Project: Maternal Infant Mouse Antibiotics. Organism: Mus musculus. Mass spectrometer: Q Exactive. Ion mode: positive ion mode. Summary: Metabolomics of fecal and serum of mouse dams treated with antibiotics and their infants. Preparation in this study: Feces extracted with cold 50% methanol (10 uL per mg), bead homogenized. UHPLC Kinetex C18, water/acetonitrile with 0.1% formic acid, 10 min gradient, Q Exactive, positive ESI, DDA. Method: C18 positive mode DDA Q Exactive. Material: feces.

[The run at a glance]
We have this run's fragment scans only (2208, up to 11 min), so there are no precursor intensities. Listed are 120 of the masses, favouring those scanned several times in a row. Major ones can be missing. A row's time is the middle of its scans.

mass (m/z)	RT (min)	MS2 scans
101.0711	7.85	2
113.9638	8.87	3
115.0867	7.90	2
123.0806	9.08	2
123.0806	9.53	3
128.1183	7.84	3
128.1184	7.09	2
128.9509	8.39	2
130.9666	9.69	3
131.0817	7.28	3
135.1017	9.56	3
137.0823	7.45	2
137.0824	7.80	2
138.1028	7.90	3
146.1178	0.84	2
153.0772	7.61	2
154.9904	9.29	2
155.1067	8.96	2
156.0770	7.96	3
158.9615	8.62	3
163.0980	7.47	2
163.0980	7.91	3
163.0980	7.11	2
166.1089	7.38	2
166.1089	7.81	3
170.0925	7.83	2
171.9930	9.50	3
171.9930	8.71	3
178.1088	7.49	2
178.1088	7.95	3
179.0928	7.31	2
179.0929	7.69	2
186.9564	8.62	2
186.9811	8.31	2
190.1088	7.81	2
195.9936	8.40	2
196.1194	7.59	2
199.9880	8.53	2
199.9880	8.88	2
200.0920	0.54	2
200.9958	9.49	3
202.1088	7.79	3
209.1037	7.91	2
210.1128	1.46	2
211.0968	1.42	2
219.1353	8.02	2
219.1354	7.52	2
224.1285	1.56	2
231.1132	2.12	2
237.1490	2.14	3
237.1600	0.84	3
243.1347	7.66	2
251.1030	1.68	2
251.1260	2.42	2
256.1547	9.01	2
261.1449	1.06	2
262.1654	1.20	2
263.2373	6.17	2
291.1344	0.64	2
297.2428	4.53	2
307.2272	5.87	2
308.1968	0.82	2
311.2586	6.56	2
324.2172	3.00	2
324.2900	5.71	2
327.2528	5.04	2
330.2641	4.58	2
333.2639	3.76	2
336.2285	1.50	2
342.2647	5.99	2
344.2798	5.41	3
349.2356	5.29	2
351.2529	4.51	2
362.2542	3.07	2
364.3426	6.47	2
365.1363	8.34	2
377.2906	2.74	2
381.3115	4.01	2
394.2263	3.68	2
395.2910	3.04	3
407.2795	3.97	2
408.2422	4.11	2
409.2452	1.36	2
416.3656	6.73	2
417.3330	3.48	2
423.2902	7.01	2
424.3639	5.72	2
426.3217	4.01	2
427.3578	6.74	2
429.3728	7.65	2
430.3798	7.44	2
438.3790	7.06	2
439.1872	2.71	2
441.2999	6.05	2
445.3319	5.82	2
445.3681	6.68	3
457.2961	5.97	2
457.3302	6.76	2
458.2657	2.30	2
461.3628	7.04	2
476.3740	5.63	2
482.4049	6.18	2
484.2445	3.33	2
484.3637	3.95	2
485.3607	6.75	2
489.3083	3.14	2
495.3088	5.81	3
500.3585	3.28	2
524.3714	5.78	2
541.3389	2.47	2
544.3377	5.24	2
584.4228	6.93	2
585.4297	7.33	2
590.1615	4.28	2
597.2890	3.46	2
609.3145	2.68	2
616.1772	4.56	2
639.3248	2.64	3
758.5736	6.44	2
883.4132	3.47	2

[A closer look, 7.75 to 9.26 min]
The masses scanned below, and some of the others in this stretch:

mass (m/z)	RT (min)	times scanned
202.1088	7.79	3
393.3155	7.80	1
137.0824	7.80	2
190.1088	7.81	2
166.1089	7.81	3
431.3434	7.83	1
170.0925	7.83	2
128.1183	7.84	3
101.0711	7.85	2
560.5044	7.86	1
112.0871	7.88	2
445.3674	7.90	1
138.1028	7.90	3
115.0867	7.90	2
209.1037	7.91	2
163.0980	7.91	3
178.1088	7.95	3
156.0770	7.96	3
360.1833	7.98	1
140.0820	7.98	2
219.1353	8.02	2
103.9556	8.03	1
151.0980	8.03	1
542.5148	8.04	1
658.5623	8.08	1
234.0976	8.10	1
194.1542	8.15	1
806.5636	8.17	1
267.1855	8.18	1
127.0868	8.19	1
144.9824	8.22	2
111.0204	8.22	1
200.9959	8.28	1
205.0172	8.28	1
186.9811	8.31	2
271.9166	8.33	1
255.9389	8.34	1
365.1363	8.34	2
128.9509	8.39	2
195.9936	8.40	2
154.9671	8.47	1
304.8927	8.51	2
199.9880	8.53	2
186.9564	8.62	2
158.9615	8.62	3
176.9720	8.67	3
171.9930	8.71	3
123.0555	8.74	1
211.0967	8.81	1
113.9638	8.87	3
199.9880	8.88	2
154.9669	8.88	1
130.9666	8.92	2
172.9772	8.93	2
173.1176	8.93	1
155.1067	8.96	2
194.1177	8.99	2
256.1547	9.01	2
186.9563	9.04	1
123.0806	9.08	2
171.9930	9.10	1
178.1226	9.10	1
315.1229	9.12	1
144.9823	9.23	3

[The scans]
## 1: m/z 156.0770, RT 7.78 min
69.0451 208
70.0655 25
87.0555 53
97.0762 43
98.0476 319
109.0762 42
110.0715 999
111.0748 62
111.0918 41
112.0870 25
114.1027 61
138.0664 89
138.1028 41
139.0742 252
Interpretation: [M+H]+ of C6H9N3O2, probably histidine, NC(Cc1c[nH]cn1)C(=O)O. Confidence 0.78.
Possible structures for C6H9N3O2 [M+H]+ (probability):
histidine, NC(Cc1c[nH]cn1)C(=O)O, p=0.78
not listed, p=0.22
Annotated peaks:
m/z 69.0451 C3H5N2+
m/z 87.0555 C3H7N2O+
m/z 97.0762 C5H9N2+
m/z 110.0715 C5H8N3+ histidine immonium
m/z 138.0664 C6H8N3O+
m/z 139.0742 C6H9N3O+•

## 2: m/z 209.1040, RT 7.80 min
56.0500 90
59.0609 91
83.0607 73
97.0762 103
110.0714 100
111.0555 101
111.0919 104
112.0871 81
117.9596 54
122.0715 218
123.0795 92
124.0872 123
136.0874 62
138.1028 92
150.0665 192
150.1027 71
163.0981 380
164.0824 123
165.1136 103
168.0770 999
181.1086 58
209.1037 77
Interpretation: Tentative composition C9H13N4O2+. A better scan would help confirm this. Confidence 0.86.
Annotated peaks:
m/z 56.0500 C3H6N+
m/z 59.0609 C2H7N2+
m/z 83.0607 C4H7N2+
m/z 97.0762 C5H9N2+
m/z 110.0714 C5H8N3+
m/z 111.0555 C5H7N2O+
m/z 111.0919 C6H11N2+
m/z 112.0871 C5H10N3+
m/z 122.0715 C6H8N3+
m/z 124.0872 C6H10N3+
m/z 136.0874 C7H10N3+
m/z 138.1028 C7H12N3+
m/z 150.0665 C7H8N3O+
m/z 150.1027 C8H12N3+
m/z 163.0981 C8H11N4+
m/z 164.0824 C8H10N3O+
m/z 165.1136 C8H13N4+
m/z 168.0770 C7H10N3O2+
m/z 181.1086 C8H13N4O+
m/z 209.1037 C9H13N4O2+ (precursor)

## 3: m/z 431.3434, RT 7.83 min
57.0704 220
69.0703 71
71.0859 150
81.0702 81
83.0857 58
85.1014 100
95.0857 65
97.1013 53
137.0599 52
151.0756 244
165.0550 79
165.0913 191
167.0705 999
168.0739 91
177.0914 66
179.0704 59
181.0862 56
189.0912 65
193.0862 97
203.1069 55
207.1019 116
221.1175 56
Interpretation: Small ions: 167.0705 C9H11O3+, 165.0913 C10H13O2+, 151.0756 C9H11O2+, 137.0599 C8H9O2+, 97.1013 C7H13+, 95.0857 C7H11+, 85.1014 C6H13+, 83.0857 C6H11+, 81.0702 C6H9+, 71.0859 C5H11+, 69.0703 C5H9+, 57.0704 C4H9+. Formula: undetermined. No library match.

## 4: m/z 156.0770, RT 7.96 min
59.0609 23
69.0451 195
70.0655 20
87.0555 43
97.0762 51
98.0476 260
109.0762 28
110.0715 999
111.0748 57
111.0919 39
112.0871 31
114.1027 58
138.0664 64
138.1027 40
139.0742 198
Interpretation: [M+H]+ of C6H9N3O2, probably histidine, NC(Cc1c[nH]cn1)C(=O)O. Confidence 0.78.
Possible structures for C6H9N3O2 [M+H]+ (probability):
histidine, NC(Cc1c[nH]cn1)C(=O)O, p=0.78
not listed, p=0.22
Annotated peaks:
m/z 69.0451 C3H5N2+
m/z 87.0555 C3H7N2O+
m/z 97.0762 C5H9N2+
m/z 110.0715 C5H8N3+ histidine immonium
m/z 138.0664 C6H8N3O+
m/z 139.0742 C6H9N3O+•

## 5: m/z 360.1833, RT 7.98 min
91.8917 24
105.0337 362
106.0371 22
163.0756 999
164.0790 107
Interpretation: Candidate ion formulas, none certain: C20H27ClN3O+ 0.10. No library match.

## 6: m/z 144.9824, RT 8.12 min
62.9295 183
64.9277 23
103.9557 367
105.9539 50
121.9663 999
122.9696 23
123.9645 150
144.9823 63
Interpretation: Reads as inorganic or metal-containing ion. Confidence 0.80.

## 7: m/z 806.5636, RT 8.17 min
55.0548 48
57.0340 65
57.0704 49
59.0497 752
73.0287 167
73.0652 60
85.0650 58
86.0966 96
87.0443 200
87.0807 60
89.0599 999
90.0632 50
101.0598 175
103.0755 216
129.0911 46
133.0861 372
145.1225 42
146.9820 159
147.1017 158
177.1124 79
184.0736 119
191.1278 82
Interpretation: Small ions: 147.1017 C7H15O3+, 133.0861 C6H13O3+, 103.0755 C5H11O2+, 101.0598 C5H9O2+, 89.0599 C4H9O2+, 87.0807 C5H11O+, 87.0443 C4H7O2+, 86.0966 C5H12N+, 85.0650 C5H9O+, 73.0652 C4H9O+, 73.0287 C3H5O2+, 59.0497 C3H7O+, 57.0340 C3H5O+. Formula: undetermined. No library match.

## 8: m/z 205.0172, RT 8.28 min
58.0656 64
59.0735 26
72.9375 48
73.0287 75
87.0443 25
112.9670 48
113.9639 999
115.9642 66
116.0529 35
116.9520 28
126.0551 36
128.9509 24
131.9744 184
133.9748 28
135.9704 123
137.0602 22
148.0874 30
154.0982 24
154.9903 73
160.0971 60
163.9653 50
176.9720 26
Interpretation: Reads as inorganic or metal-containing ion. Confidence 0.80.

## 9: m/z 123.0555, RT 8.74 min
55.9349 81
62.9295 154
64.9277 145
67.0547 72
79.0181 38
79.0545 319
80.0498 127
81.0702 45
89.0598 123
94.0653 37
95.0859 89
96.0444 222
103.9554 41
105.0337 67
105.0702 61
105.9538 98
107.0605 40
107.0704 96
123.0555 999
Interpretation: C6H7N2O+; most likely C6H6N2O as [M+H]+. No structure assigned.

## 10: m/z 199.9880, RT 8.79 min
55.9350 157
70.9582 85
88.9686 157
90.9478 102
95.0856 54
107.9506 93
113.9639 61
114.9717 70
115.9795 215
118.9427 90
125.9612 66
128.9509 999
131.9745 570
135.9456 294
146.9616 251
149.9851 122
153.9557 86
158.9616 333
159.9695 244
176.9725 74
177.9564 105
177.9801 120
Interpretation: Reads as inorganic or metal-containing ion. Confidence 0.80.

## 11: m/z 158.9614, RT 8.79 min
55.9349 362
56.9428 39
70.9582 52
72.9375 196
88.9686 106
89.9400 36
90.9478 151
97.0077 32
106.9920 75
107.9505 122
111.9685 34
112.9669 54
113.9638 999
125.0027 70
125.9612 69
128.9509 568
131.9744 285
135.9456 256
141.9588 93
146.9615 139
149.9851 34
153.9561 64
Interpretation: Reads as salt cluster ion. Confidence 0.80.

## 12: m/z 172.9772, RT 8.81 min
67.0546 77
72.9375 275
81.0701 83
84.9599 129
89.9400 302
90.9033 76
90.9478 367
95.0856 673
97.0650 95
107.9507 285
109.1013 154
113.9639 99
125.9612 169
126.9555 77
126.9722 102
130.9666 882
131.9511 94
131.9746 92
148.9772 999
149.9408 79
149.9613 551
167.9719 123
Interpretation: Reads as inorganic or metal-containing ion. Confidence 0.80.

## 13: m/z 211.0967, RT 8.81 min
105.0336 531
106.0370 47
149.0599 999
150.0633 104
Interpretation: [M+H]+ of C11H14O4; a weak lead is 2-(2-Hydroxyethoxy)ethyl benzoate, O=C(OCCOCCO)c1ccccc1 or something close to it. Confidence 0.52. Likely class: Benzene and substituted derivatives.
Possible structures for C11H14O4 [M+H]+ (probability):
2-(2-Hydroxyethoxy)ethyl benzoate, O=C(OCCOCCO)c1ccccc1, p=0.44
not listed, p=0.56
Annotated peaks:
m/z 105.0336 C7H5O+
m/z 149.0599 C9H9O2+

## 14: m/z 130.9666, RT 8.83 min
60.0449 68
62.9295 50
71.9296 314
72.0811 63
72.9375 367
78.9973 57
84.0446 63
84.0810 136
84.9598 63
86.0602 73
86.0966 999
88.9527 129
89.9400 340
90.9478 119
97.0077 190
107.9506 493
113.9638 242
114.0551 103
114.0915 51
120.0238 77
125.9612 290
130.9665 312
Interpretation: Reads as iron adduct ion (FeC2H5NO2+). Confidence 0.97.

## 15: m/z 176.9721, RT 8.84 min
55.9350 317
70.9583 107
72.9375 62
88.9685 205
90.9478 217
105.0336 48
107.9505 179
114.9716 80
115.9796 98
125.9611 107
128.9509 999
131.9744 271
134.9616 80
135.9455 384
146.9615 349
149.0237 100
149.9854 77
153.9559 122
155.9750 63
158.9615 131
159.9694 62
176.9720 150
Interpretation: Reads as inorganic or metal-containing ion. Confidence 0.80.

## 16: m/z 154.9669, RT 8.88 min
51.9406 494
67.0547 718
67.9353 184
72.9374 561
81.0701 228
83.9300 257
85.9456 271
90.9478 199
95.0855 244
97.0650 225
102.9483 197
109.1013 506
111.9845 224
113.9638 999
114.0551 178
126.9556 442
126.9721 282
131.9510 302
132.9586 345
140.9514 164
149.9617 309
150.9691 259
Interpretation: Reads as inorganic or metal-containing ion. Confidence 0.80.

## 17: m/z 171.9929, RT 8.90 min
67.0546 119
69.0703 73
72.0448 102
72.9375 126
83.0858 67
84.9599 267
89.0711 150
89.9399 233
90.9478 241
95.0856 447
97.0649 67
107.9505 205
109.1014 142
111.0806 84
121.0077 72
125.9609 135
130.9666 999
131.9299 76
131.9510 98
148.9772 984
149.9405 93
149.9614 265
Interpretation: Reads as iron adduct ion (FeC4H8N2O2+). Confidence 0.97.

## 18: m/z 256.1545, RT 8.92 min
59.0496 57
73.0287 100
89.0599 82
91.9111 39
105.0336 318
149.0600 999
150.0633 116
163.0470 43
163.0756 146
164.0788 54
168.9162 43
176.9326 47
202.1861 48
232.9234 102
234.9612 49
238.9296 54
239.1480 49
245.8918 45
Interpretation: C13H22NO4+; most likely C13H18O4 as [M+NH4]+. No structure assigned. Some main peaks are unassigned, so the spectrum may be mixed.

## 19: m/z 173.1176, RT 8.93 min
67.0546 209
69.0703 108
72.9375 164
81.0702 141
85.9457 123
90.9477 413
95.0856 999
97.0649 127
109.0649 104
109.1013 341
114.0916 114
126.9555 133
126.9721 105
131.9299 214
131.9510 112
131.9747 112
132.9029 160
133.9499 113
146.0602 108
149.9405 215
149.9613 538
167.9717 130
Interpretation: C9H17O3+; most likely C9H16O3 as [M+H]+. No structure assigned. Some main peaks are unassigned, so the spectrum may be mixed.

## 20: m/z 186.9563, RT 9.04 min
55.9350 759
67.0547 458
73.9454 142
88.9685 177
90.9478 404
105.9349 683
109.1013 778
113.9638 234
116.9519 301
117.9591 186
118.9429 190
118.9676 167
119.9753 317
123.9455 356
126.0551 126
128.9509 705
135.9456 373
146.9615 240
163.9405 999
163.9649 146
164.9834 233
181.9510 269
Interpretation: Reads as inorganic or metal-containing ion. Confidence 0.80.

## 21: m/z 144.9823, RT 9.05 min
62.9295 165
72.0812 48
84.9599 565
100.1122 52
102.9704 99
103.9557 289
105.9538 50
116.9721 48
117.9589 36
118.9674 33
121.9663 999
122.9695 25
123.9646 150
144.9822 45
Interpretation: Reads as inorganic or metal-containing ion. Confidence 0.80.

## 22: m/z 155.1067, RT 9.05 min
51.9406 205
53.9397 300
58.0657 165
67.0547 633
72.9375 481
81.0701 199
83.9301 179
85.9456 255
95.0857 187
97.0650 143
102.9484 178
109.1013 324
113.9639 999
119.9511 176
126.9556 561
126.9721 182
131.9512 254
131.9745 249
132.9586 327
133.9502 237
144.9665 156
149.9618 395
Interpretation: Composition C9H15O2+; not identified further. A better scan would help confirm this. Some main peaks are unassigned, so the spectrum may be mixed.

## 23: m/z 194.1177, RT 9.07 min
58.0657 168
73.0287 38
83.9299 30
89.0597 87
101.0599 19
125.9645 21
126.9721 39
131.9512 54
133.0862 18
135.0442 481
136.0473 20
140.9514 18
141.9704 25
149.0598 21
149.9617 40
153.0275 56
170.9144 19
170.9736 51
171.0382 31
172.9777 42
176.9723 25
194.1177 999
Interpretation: Tentative composition C11H16NO2+. Confidence 0.66.
Possible structures for C11H16NO2 [M]+ (probability):
(3-carboxyphenyl)methyl-trimethylazanium, C[N+](C)(C)Cc1cccc(C(=O)O)c1, p=0.28
(4-carboxyphenyl)methyl-trimethylazanium, C[N+](C)(C)Cc1ccc(C(=O)O)cc1, p=0.05
not listed, p=0.67
Annotated peaks:
m/z 58.0657 C3H8N+
m/z 73.0287 C3H5O2+
m/z 101.0599 C5H9O2+
m/z 135.0442 C8H7O2+
m/z 149.0598 C9H9O2+
m/z 194.1177 C11H16NO2+ (precursor)

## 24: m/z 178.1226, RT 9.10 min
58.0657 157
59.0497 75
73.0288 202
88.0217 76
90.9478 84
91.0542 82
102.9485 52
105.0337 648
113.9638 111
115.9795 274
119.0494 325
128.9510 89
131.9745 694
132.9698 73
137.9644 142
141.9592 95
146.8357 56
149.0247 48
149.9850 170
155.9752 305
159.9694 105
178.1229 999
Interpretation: Tentative composition C11H16NO+.

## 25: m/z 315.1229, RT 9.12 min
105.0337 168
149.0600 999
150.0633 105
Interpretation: [M+H]+ of C18H18O5, probably Diethylene glycol dibenzoate, O=C(OCCOCCOC(=O)c1ccccc1)c1ccccc1. Confidence 0.84.
Possible structures for C18H18O5 [M+H]+ (probability):
Diethylene glycol dibenzoate, O=C(OCCOCCOC(=O)c1ccccc1)c1ccccc1, p=0.84
not listed, p=0.16
Annotated peaks:
m/z 105.0337 C7H5O+ benzoyl
m/z 149.0600 C9H9O2+ (*CCOC(=O)c1ccccc1)

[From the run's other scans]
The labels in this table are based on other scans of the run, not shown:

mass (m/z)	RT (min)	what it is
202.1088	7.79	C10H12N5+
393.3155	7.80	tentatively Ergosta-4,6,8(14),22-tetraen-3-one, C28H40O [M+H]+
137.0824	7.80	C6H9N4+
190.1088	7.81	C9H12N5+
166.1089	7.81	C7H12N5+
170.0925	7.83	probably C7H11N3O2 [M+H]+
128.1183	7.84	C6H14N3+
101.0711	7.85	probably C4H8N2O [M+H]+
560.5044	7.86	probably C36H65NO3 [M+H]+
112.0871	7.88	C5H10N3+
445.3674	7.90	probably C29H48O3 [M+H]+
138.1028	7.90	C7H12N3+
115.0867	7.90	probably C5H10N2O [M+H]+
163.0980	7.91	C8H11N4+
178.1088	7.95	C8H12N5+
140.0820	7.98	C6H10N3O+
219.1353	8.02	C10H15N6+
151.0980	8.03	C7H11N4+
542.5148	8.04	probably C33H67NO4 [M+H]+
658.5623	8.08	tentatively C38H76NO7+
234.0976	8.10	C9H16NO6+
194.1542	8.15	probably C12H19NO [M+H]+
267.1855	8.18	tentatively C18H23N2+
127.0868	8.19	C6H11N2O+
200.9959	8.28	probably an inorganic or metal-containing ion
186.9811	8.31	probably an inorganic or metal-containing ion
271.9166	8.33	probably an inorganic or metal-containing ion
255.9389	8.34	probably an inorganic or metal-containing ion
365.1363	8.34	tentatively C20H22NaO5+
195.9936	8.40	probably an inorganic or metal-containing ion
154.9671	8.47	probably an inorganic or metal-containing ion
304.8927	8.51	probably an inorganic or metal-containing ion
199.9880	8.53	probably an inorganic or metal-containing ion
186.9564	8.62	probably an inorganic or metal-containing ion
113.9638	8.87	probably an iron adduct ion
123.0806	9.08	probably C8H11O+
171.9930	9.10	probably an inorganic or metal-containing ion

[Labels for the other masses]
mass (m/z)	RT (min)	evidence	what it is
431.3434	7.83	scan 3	unassigned
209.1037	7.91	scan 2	tentatively C9H13N4O2+
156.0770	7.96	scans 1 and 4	likely histidine, C6H9N3O2 [M+H]+
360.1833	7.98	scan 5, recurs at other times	unassigned (perhaps background, or a peak's tail)
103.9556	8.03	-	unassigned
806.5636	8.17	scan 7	unassigned
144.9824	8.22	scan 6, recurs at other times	probably an inorganic or metal-containing ion (perhaps background, or a peak's tail)
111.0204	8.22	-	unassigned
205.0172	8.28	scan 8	probably an inorganic or metal-containing ion
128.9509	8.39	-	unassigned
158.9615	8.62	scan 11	probably a salt cluster ion
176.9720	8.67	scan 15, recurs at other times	probably an inorganic or metal-containing ion (perhaps background, or a peak's tail)
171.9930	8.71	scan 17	probably an iron adduct ion
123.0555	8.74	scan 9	probably C6H6N2O [M+H]+
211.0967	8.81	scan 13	tentatively 2-(2-Hydroxyethoxy)ethyl benzoate or an isomer, C11H14O4 [M+H]+, usually a lab contaminant
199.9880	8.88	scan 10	probably an inorganic or metal-containing ion
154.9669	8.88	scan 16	probably an inorganic or metal-containing ion
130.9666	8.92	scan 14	probably an iron adduct ion
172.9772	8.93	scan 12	probably an inorganic or metal-containing ion
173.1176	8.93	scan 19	probably C9H16O3 [M+H]+ (the spectrum may be mixed)
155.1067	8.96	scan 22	probably C9H15O2+ (the spectrum may be mixed)
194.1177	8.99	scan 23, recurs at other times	tentatively C11H16NO2+ (perhaps background, or a peak's tail)
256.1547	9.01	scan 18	probably C13H18O4 [M+NH4]+ (the spectrum may be mixed)
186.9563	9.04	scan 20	probably an inorganic or metal-containing ion
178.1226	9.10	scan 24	tentatively C11H16NO+
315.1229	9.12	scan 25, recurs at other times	likely Diethylene glycol dibenzoate, C18H18O5 [M+H]+, usually a lab contaminant (perhaps background, or a peak's tail)
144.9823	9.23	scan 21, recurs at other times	probably an inorganic or metal-containing ion (perhaps background, or a peak's tail)